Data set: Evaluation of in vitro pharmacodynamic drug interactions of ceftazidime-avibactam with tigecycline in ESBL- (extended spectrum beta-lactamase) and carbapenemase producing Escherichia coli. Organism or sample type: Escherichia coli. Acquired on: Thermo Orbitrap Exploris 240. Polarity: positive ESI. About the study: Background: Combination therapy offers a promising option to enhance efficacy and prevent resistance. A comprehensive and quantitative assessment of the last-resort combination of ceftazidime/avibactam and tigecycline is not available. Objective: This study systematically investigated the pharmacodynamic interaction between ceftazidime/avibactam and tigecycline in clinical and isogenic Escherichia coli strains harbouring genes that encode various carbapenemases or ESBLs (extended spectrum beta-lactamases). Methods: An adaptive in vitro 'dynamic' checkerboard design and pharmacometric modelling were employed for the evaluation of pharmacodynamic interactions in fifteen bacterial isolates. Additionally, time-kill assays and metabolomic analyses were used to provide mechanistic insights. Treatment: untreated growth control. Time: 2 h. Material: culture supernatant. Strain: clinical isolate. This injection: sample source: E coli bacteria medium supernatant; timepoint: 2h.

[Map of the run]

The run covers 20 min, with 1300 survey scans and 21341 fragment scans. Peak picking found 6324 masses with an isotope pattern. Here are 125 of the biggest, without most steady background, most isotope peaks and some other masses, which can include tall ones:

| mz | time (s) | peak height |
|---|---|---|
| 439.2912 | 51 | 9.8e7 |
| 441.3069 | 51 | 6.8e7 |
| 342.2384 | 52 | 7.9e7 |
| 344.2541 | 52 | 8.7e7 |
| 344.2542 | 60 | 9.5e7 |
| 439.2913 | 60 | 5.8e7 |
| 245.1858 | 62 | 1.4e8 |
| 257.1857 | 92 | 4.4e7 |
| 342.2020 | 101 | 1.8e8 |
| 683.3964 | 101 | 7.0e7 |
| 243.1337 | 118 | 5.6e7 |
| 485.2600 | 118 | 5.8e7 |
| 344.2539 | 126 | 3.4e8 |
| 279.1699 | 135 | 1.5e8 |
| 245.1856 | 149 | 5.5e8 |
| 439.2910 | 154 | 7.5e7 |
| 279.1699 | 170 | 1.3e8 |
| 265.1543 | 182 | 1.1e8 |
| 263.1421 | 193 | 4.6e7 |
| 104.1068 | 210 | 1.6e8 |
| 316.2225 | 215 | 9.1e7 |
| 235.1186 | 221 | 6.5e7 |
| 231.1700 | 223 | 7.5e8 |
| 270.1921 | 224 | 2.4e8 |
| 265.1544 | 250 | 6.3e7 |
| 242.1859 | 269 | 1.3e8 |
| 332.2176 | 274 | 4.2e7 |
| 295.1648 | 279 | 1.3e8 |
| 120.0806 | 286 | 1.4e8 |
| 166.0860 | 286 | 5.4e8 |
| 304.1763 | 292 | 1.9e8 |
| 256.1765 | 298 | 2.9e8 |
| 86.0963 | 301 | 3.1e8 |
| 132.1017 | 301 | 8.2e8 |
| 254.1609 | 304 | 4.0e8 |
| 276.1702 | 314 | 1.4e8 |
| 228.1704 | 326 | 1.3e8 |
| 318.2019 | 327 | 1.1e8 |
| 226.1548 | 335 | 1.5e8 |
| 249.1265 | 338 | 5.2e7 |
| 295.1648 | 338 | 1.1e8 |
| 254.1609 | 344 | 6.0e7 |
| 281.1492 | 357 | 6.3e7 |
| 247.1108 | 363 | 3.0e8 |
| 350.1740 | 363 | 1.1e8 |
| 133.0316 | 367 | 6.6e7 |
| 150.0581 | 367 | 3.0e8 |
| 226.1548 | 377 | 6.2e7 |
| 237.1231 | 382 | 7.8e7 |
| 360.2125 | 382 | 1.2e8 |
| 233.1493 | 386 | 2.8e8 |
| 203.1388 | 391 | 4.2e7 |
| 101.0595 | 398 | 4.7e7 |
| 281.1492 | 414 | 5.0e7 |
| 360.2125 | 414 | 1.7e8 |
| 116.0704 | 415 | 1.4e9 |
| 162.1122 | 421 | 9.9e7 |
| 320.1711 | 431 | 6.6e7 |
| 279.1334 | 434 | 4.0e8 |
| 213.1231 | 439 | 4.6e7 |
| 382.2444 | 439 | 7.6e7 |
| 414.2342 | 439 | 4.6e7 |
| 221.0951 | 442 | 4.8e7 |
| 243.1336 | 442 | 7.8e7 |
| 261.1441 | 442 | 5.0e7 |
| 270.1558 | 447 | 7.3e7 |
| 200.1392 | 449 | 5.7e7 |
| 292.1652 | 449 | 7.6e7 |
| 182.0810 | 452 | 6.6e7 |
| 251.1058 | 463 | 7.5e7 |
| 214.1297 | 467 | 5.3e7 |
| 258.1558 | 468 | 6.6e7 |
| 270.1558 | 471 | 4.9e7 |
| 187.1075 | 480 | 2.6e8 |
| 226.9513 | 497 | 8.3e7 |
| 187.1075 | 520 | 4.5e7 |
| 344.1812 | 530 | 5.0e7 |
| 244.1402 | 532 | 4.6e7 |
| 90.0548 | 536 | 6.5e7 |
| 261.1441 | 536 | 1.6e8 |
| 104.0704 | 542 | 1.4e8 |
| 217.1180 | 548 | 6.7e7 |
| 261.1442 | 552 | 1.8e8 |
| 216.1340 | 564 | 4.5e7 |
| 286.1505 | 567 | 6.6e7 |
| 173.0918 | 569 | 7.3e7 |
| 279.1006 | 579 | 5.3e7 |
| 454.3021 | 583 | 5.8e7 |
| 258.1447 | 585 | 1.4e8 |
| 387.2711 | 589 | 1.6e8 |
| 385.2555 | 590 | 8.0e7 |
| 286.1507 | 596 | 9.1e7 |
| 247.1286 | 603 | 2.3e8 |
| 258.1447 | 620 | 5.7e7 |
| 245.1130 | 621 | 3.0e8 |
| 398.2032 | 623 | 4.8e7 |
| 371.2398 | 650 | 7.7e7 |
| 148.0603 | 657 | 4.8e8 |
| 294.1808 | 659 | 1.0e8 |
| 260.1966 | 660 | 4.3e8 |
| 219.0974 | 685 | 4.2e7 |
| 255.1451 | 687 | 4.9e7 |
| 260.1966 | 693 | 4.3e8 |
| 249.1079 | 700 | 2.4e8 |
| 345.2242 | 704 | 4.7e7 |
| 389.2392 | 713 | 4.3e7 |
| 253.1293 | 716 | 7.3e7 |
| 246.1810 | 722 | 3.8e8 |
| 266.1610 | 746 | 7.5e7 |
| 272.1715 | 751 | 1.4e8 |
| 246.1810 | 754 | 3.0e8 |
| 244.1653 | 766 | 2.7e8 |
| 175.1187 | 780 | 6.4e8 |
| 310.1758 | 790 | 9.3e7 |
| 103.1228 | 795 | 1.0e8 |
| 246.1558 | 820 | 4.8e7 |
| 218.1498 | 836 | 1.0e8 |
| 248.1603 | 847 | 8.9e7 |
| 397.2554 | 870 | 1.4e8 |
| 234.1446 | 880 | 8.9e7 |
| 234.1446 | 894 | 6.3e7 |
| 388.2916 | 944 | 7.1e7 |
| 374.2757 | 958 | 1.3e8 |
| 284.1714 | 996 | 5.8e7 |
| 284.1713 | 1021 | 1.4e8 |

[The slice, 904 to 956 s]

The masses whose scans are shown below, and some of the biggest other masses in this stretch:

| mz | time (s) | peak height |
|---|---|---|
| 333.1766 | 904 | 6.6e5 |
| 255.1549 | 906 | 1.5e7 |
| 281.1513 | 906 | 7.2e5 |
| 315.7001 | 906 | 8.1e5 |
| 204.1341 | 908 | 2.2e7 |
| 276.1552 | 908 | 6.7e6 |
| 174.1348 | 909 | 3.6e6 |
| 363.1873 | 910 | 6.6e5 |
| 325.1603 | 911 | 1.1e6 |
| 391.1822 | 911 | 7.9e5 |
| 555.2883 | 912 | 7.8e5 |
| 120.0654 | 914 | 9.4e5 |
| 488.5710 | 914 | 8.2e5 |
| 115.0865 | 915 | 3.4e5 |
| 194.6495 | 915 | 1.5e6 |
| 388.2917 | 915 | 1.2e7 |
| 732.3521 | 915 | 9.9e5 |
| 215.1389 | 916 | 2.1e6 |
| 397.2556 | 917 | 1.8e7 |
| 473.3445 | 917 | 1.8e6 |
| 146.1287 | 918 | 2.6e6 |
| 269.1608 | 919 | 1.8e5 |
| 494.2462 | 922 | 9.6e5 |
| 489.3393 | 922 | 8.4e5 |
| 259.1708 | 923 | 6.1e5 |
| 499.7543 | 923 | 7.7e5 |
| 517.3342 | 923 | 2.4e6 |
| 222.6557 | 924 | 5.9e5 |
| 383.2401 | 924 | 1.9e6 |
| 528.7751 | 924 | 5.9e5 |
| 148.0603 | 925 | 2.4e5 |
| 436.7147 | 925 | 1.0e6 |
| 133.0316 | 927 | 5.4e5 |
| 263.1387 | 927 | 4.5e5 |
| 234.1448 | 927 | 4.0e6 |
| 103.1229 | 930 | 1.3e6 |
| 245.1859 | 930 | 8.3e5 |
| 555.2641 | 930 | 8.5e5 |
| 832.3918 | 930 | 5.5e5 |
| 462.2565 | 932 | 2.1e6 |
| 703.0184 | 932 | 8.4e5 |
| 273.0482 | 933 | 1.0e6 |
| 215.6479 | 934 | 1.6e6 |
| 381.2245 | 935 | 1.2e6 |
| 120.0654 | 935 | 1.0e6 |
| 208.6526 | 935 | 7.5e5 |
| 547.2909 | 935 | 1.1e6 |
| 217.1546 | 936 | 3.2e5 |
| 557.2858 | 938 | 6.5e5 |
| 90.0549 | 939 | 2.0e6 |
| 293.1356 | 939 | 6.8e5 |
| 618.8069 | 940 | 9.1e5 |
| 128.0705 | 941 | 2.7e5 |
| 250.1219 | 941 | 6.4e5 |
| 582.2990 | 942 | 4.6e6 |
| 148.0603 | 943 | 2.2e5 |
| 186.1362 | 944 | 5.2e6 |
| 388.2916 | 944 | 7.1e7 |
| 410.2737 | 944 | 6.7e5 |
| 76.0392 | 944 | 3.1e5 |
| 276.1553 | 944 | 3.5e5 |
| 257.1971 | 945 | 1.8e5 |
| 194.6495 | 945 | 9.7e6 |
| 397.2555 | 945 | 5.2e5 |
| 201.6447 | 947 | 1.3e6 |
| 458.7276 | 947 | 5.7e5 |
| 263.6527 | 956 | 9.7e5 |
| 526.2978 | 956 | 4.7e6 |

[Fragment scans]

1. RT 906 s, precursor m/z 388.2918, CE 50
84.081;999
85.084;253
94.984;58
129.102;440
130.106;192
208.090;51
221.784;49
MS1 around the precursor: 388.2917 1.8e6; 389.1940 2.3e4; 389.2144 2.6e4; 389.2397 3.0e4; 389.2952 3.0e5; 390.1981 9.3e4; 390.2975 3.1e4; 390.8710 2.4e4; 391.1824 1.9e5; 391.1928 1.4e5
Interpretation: Ion C18H38N5O4+, likely [M+H]+ of C18H37N5O4; structure open. (p = 0.75).
Structure candidates for C18H37N5O4 [M+H]+, most likely first: 0.06 Lys-Lys-Leu, CC(C)CC(NC(=O)C(CCCCN)NC(=O)C(N)CCCCN)C(=O)O; 0.04 lysylleucyllysine, CC(C)CC(NC(=O)C(N)CCCCN)C(=O)NC(CCCCN)C(=O)O; 0.03 lysylisoleucyllysine, CCC(C)C(NC(=O)C(N)CCCCN)C(=O)NC(CCCCN)C(=O)O; 0.87 none of these
Fragment ions: 84.081 C5H10N+; 129.102 C6H13N2O+

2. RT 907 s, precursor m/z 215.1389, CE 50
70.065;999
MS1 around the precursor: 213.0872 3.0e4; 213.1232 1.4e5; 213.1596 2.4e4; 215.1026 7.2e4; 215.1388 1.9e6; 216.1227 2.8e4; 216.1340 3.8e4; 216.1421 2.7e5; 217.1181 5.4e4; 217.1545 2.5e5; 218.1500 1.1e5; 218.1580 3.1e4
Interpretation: Likely H-Pro-Val-OH, CC(C)C(NC(=O)C1CCCN1)C(=O)O or a close isomer (C10H18N2O3, [M+H]+). (p = 0.78).
Fragment ions: 70.065 C4H8N+

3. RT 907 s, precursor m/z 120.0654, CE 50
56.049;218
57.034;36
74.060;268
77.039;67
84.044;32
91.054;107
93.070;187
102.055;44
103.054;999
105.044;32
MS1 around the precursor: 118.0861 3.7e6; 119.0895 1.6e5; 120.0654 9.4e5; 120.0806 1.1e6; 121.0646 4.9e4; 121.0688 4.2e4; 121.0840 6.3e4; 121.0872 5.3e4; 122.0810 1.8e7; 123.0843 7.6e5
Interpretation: Composition C4H10NO3+; not identified further. The spectrum may be mixed.

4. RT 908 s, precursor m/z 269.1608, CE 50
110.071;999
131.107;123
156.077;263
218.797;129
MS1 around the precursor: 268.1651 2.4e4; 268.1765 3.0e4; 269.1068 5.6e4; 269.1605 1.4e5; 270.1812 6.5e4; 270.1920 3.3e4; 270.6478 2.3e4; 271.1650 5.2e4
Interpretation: Likely Histidinyl-Isoleucine, CCC(C)C(NC(=O)C(N)Cc1c[nH]cn1)C(=O)O or a close isomer (C12H20N4O3, [M+H]+). (p = 0.70).
Fragment ions: 110.071 C5H8N3+; 131.107 C7H15O2+; 156.077 C6H10N3O2+

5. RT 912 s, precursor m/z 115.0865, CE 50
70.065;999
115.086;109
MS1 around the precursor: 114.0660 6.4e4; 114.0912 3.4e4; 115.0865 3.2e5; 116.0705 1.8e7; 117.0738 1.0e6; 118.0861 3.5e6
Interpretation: Ion C5H11N2O+, likely [M+H]+ of C5H10N2O; structure open. A better scan would help confirm this. (p = 0.78).
Structure candidates for C5H10N2O [M+H]+, most likely first: 0.29 prolinamide, NC(=O)C1CCCN1; 0.03 3-aminopiperidin-2-one, NC1CCCNC1=O; 0.68 none of these
Fragment ions: 70.065 C4H8N+ loss of CH3NO; 115.086 C5H11N2O+ (precursor)

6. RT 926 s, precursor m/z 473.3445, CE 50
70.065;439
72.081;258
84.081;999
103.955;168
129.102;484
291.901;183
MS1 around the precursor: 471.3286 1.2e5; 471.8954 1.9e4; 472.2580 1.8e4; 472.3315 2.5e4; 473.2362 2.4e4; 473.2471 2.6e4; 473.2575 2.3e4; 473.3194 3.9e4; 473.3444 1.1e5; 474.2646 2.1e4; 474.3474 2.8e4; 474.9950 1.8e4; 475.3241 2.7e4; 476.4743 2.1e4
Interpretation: Ion C22H45N6O5+, likely [M+H]+ of C22H44N6O5; structure open. A better scan would help confirm this. (p = 0.93) The spectrum may be mixed.
Structure candidates for C22H44N6O5 [M+H]+, most likely first: 0.19 CC(C)C(NC(=O)C(N)CCCCN)C(=O)NC(C(=O)NC(CCCCN)C(=O)O)C(C)C (in silico); 0.81 none of these
Fragment ions: 70.065 C4H8N+; 72.081 C4H10N+; 84.081 C5H10N+; 129.102 C6H13N2O+

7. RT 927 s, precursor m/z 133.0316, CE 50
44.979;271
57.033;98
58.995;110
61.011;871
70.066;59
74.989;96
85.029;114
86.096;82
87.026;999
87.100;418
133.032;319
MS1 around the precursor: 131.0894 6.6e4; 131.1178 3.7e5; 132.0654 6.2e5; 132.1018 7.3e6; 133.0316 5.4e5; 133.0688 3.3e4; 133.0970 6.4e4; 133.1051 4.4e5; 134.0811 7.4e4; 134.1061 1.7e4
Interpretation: Ion C5H9O2S+, likely [M+H]+ of C5H8O2S; structure open. (p = 0.73) The spectrum may be mixed.
Structure candidates for C5H8O2S [M+H]+, most likely first: 0.19 3-methylsulfanyloxolan-2-one, CSC1CCOC1=O; 0.81 none of these
Fragment ions: 44.979 CHS+ loss of C4H8O2; 57.033 C3H5O+ loss of C2H4OS; 58.995 C2H3S+ loss of C3H6O2; 61.011 C2H5S+ loss of C3H4O2; 74.989 C2H3OS+ loss of C3H6O; 85.029 C4H5O2+ loss of CH4S; 87.026 C4H7S+ loss of CH2O2; 133.032 C5H9O2S+ (precursor)

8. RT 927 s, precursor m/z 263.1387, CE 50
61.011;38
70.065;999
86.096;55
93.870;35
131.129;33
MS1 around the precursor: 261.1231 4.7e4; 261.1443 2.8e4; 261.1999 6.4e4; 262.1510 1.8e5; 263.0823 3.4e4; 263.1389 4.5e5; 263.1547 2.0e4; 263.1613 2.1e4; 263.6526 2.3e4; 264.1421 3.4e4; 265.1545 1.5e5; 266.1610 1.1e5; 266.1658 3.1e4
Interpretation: Ion formula probably C14H19N2O3+. A better scan would help confirm this. (p = 0.87).
Structure candidates for C14H18N2O3 [M+H]+, most likely first: 0.12 Prolylyphenylalanine, O=C(O)C(Cc1ccccc1)NC(=O)C1CCCN1; 0.88 none of these
Fragment ions: 70.065 C4H8N+; 86.096 C5H12N+

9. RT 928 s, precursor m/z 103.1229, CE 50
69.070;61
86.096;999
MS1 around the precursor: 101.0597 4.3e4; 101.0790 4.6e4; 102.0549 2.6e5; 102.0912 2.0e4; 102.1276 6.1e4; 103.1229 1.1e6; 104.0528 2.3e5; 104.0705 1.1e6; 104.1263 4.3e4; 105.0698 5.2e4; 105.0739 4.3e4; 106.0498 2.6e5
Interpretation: Likely Cadaverine, NCCCCCN (C5H14N2, [M+H]+). (p = 0.86). Class: Organonitrogen compounds.
Structure candidates for C5H14N2 [M+H]+, most likely first: 0.86 Cadaverine, NCCCCCN; 0.14 none of these
Fragment ions: 86.096 C5H12N+ loss of NH3

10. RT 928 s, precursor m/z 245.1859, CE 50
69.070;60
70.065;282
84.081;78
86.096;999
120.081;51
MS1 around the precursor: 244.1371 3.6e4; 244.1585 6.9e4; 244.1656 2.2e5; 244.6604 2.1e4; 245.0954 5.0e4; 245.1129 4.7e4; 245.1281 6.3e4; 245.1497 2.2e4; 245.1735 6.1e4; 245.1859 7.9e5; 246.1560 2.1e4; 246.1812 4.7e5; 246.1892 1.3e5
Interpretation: Tentatively H-Leu-Ile-OH, CCC(C)C(NC(=O)C(N)CC(C)C)C(=O)O or a related isomer (C12H24N2O3, [M+H]+). (p = 0.57).
Fragment ions: 69.070 C5H9+; 70.065 C4H8N+; 84.081 C5H10N+; 86.096 C5H12N+; 120.081 C8H10N+

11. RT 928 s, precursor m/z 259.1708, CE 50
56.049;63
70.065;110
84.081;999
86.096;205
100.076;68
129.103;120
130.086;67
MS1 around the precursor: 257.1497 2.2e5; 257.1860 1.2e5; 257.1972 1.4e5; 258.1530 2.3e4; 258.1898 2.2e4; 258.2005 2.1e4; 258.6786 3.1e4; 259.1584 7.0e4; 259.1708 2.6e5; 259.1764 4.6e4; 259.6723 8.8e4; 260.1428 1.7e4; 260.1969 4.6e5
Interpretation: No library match. No formula scored well. Fragments with one fitting formula: 56.049 C3H6N+.

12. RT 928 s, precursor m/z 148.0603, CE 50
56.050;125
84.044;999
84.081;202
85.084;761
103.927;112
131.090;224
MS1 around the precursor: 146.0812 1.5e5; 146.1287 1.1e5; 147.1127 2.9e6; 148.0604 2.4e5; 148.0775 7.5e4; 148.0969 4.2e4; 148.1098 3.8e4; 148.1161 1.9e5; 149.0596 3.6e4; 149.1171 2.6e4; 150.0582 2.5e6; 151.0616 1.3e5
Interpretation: Composition C5H10NO4+; not identified further. May be an in-source fragment. The spectrum may be mixed.

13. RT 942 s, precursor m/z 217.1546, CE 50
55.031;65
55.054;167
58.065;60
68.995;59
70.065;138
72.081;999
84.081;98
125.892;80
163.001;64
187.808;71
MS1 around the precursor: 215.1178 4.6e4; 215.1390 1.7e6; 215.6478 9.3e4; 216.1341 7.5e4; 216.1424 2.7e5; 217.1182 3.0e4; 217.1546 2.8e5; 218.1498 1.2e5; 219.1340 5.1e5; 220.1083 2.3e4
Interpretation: Ion C10H21N2O3+, likely [M+H]+ of C10H20N2O3; structure open. (p = 0.85).
Structure candidates for C10H20N2O3 [M+H]+, most likely first: 0.12 Valylvaline, CC(C)C(N)C(=O)NC(C(=O)O)C(C)C; 0.88 none of these
Fragment ions: 55.054 C4H7+; 58.065 C3H8N+; 70.065 C4H8N+; 72.081 C4H10N+; 84.081 C5H10N+

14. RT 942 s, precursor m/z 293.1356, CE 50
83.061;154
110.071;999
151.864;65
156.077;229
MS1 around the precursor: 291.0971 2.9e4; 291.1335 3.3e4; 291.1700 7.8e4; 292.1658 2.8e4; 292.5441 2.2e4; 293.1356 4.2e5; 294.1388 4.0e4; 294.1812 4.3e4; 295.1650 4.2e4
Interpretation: Likely His-his, NC(Cc1c[nH]cn1)C(=O)NC(Cc1c[nH]cn1)C(=O)O or a close isomer (C12H16N6O3, [M+H]+). (p = 0.77).
Fragment ions: 83.061 C4H7N2+; 110.071 C5H8N3+; 156.077 C6H10N3O2+

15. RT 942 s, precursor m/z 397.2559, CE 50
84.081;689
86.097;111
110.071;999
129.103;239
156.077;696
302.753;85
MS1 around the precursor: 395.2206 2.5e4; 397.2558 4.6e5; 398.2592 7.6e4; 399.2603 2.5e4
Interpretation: Tentatively CC(C)CC(NC(=O)C(N)CCCCN)C(=O)NC(Cc1cnc[nH]1)C(=O)O or a related isomer (C18H32N6O4, [M+H]+). (p = 0.52).
Structure candidates for C18H32N6O4 [M+H]+, most likely first: 0.08 CC(C)CC(NC(=O)C(N)CCCCN)C(=O)NC(Cc1cnc[nH]1)C(=O)O; 0.08 CCC(C)C(NC(=O)C(N)CCCCN)C(=O)NC(Cc1cnc[nH]1)C(=O)O; 0.84 none of these
Fragment ions: 84.081 C5H10N+; 86.097 C5H12N+; 110.071 C5H8N3+; 129.103 C6H13N2O+; 156.077 C6H10N3O2+

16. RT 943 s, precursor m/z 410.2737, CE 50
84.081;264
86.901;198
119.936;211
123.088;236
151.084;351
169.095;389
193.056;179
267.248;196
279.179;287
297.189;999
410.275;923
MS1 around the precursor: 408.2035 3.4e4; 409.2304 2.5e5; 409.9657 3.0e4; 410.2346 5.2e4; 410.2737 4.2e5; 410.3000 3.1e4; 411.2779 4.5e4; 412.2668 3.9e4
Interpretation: Ion C18H37N5NaO4+, likely [M+Na]+ of C18H37N5O4; structure open. (p = 0.92).
Fragment ions: 84.081 C5H10N+; 151.084 C6H12N2NaO+; 169.095 C6H14N2NaO2+; 279.179 C12H24N4NaO2+; 297.189 C12H26N4NaO3+; 410.275 C18H37N5NaO4+ (precursor)

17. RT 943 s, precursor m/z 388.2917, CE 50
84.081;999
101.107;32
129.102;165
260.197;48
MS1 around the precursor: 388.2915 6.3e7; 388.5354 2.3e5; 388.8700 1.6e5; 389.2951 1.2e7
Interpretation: Elutes with scan 16, and the two masses fit one molecule, C18H37N5O4, as [M+Na]+ there and [M+H]+ here. That would make the ion C18H38N5O4+.
Fragment ions: 84.081 C5H10N+; 129.102 C6H13N2O+; 260.197 C12H26N3O3+

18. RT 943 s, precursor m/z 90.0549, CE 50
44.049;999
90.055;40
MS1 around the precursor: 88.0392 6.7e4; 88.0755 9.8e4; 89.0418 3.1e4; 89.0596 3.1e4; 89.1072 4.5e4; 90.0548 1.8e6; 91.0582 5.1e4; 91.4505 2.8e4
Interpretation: Tentatively Alanine, CC(N)C(=O)O (C3H7NO2, [M+H]+). (p = 0.51). Class: Carboxylic acids and derivatives.
Structure candidates for C3H7NO2 [M+H]+, most likely first: 0.51 Alanine, CC(N)C(=O)O; 0.13 Sarcosine, CNCC(=O)O; 0.36 none of these
Fragment ions: 44.049 C2H6N+ loss of CH2O2; 90.055 C3H8NO2+ (precursor)

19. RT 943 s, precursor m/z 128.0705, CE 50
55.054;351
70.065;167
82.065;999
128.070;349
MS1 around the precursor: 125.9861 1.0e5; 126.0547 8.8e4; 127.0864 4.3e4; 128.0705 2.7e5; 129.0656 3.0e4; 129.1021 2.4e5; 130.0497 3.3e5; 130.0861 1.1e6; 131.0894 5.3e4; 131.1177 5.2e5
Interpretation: Ion C6H10NO2+, likely [M+H]+ of C6H9NO2; structure open. (p = 0.88).
Structure candidates for C6H9NO2 [M+H]+, most likely first: 0.24 2,3,4,5-tetrahydropyridine-2-carboxylic acid, O=C(O)C1CCCC=N1; 0.10 4-Methylene-proline, C=C1CNC(C(=O)O)C1; 0.04 3-azabicyclo[3.1.0]hexane-2-carboxylic acid, O=C(O)C1NCC2CC21; 0.62 none of these
Fragment ions: 55.054 C4H7+ loss of C2H3NO2; 70.065 C4H8N+ loss of C2H2O2; 82.065 C5H8N+ loss of CH2O2; 128.070 C6H10NO2+ (precursor)

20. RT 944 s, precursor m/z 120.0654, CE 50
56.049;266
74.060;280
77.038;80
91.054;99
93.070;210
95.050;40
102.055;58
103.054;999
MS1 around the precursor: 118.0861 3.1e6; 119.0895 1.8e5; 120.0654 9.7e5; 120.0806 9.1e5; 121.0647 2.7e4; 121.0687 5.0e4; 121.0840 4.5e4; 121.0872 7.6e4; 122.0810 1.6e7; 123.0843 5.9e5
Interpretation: Composition C4H10NO3+; not identified further.

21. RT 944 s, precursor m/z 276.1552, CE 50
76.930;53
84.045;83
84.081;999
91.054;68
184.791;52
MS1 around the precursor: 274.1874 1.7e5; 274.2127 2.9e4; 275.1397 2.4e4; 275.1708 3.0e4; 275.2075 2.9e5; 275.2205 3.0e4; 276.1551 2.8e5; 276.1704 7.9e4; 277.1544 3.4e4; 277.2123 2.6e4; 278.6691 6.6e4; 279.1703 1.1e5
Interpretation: Ion formula probably C11H22N3O5+. (p = 0.54).
Structure candidates for C11H21N3O5 [M+H]+, most likely first: 0.24 lysylglutamic acid, NCCCCC(N)C(=O)NC(CCC(=O)O)C(=O)O; 0.03 gamma-Glutamyllysine, NCCCCC(NC(=O)CCC(N)C(=O)O)C(=O)O; 0.73 none of these
Fragment ions: 84.045 C4H6NO+; 84.081 C5H10N+; 91.054 C7H7+

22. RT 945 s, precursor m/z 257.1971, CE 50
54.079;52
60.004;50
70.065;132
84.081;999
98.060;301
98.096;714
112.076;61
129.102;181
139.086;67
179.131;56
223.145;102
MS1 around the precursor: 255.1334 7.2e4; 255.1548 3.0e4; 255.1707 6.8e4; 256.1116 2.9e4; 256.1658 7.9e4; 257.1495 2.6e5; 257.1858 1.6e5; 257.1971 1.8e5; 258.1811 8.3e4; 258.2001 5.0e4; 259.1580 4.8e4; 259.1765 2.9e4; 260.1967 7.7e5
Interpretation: Composition C12H25N4O2+; not identified further. (p = 0.93).
Fragment ions: 70.065 C4H8N+; 84.081 C5H10N+; 98.060 C5H8NO+; 98.096 C6H12N+; 112.076 C6H10NO+; 129.102 C6H13N2O+; 139.086 C7H11N2O+

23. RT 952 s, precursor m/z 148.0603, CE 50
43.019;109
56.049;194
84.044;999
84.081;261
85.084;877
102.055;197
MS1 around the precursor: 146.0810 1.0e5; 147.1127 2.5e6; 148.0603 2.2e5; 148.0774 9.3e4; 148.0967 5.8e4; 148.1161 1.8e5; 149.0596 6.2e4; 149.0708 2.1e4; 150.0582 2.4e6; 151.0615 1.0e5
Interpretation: Composition C5H10NO4+; not identified further. (p = 1.00). Class: Carboxylic acids and derivatives. May be an in-source fragment.
Fragment ions: 56.049 C3H6N+ loss of C2H4O4; 84.044 C4H6NO+ loss of CH2O2 + H2O; 102.055 C4H8NO2+ loss of CH2O2

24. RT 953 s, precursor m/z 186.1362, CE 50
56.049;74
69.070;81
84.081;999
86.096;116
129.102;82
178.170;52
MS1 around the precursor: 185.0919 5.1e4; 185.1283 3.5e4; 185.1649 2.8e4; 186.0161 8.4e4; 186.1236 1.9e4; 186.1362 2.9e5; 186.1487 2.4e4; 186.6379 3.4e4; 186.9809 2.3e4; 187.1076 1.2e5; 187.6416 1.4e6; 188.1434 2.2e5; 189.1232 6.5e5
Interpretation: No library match. No formula scored well. Fragments with one fitting formula: 129.102 C6H13N2O+.

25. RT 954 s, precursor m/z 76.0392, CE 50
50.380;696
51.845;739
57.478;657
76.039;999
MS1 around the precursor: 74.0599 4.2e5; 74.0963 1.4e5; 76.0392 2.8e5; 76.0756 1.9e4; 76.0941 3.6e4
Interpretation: Ion formula probably C2H6NO2+. A better scan would help confirm this.

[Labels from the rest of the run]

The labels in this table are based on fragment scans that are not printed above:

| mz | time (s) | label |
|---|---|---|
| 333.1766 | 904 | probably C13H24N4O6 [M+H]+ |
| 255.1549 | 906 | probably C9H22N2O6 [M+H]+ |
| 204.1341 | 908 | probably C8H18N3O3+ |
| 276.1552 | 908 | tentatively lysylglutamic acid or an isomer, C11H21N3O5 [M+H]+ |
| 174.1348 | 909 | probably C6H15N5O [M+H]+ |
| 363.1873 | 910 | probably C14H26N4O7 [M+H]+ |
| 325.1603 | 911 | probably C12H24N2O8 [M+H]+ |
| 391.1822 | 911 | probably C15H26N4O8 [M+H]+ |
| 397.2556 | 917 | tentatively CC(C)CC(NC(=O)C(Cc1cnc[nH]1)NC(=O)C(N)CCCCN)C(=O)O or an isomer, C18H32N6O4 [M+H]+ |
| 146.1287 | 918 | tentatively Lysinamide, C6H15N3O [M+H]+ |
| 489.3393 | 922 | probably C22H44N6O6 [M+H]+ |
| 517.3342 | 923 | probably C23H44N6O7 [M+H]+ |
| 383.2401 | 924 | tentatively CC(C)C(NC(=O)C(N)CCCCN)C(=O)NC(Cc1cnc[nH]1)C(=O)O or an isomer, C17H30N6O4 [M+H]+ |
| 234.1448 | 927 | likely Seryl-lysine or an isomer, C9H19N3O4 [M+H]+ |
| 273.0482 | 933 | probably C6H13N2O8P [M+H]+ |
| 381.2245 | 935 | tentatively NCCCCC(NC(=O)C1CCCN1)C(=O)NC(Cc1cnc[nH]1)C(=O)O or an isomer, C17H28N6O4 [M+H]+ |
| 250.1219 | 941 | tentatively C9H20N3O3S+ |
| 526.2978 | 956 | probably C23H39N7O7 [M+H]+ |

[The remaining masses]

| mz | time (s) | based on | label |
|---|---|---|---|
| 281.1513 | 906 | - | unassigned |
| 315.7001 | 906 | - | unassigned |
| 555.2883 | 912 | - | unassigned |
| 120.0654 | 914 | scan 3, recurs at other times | probably C4H10NO3+ (the spectrum may be mixed) (perhaps background, or a peak's tail) |
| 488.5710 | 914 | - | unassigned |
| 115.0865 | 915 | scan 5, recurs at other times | probably C5H10N2O [M+H]+ (perhaps background, or a peak's tail) |
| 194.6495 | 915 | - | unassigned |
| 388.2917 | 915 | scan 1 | probably C18H37N5O4 [M+H]+ |
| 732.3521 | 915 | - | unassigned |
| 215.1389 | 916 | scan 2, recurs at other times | likely H-Pro-Val-OH or an isomer, C10H18N2O3 [M+H]+ (perhaps background, or a peak's tail) |
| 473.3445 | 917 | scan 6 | probably C22H44N6O5 [M+H]+ (the spectrum may be mixed) |
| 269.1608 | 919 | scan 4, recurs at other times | likely Histidinyl-Isoleucine or an isomer, C12H20N4O3 [M+H]+ (perhaps background, or a peak's tail) |
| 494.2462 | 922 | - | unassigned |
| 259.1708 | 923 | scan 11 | unassigned |
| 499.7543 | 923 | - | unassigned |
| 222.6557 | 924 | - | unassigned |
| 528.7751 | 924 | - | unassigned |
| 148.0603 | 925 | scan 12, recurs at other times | probably C5H10NO4+ (the spectrum may be mixed) (perhaps background, or a peak's tail) |
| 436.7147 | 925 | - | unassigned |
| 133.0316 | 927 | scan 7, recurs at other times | probably C5H8O2S [M+H]+ (the spectrum may be mixed) (perhaps background, or a peak's tail) |
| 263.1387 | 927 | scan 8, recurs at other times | tentatively C14H19N2O3+ (perhaps background, or a peak's tail) |
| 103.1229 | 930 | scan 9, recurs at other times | likely Cadaverine, C5H14N2 [M+H]+ (perhaps background, or a peak's tail) |
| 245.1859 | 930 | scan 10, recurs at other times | tentatively H-Leu-Ile-OH or an isomer, C12H24N2O3 [M+H]+ (perhaps background, or a peak's tail) |
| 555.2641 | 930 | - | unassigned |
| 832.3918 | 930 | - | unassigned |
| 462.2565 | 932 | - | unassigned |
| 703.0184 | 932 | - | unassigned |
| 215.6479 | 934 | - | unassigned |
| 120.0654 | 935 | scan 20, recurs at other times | probably C4H10NO3+ (perhaps background, or a peak's tail) |
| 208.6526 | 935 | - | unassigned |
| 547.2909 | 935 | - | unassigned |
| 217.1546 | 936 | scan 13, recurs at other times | probably C10H20N2O3 [M+H]+ (perhaps background, or a peak's tail) |
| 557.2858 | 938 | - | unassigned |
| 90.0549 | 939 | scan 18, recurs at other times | tentatively Alanine, C3H7NO2 [M+H]+ (perhaps background, or a peak's tail) |
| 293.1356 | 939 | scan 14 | likely His-his or an isomer, C12H16N6O3 [M+H]+ |
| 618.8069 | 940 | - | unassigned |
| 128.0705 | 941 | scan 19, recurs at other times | probably C6H9NO2 [M+H]+ (perhaps background, or a peak's tail) |
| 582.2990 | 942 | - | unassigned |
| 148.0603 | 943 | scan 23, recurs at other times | C5H10NO4+ (perhaps background, or a peak's tail) |
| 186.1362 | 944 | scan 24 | unassigned |
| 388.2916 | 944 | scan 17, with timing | probably [M+H]+ of the molecule that gives 410.2737 (C18H37N5O4) |
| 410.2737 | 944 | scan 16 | probably C18H37N5O4 [M+Na]+ |
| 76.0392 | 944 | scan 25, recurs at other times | tentatively C2H6NO2+ (perhaps background, or a peak's tail) |
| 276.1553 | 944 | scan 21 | tentatively C11H22N3O5+ |
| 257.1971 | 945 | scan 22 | C12H25N4O2+ |
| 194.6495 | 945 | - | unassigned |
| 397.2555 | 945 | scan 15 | tentatively CC(C)CC(NC(=O)C(N)CCCCN)C(=O)NC(Cc1cnc[nH]1)C(=O)O or an isomer, C18H32N6O4 [M+H]+ |
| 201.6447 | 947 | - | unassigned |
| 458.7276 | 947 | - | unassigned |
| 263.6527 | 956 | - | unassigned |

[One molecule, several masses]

- At 944 s, 2 masses probably come from one molecule, C18H37N5O4: 410.2737 [M+Na]+ and 388.2916 [M+H]+.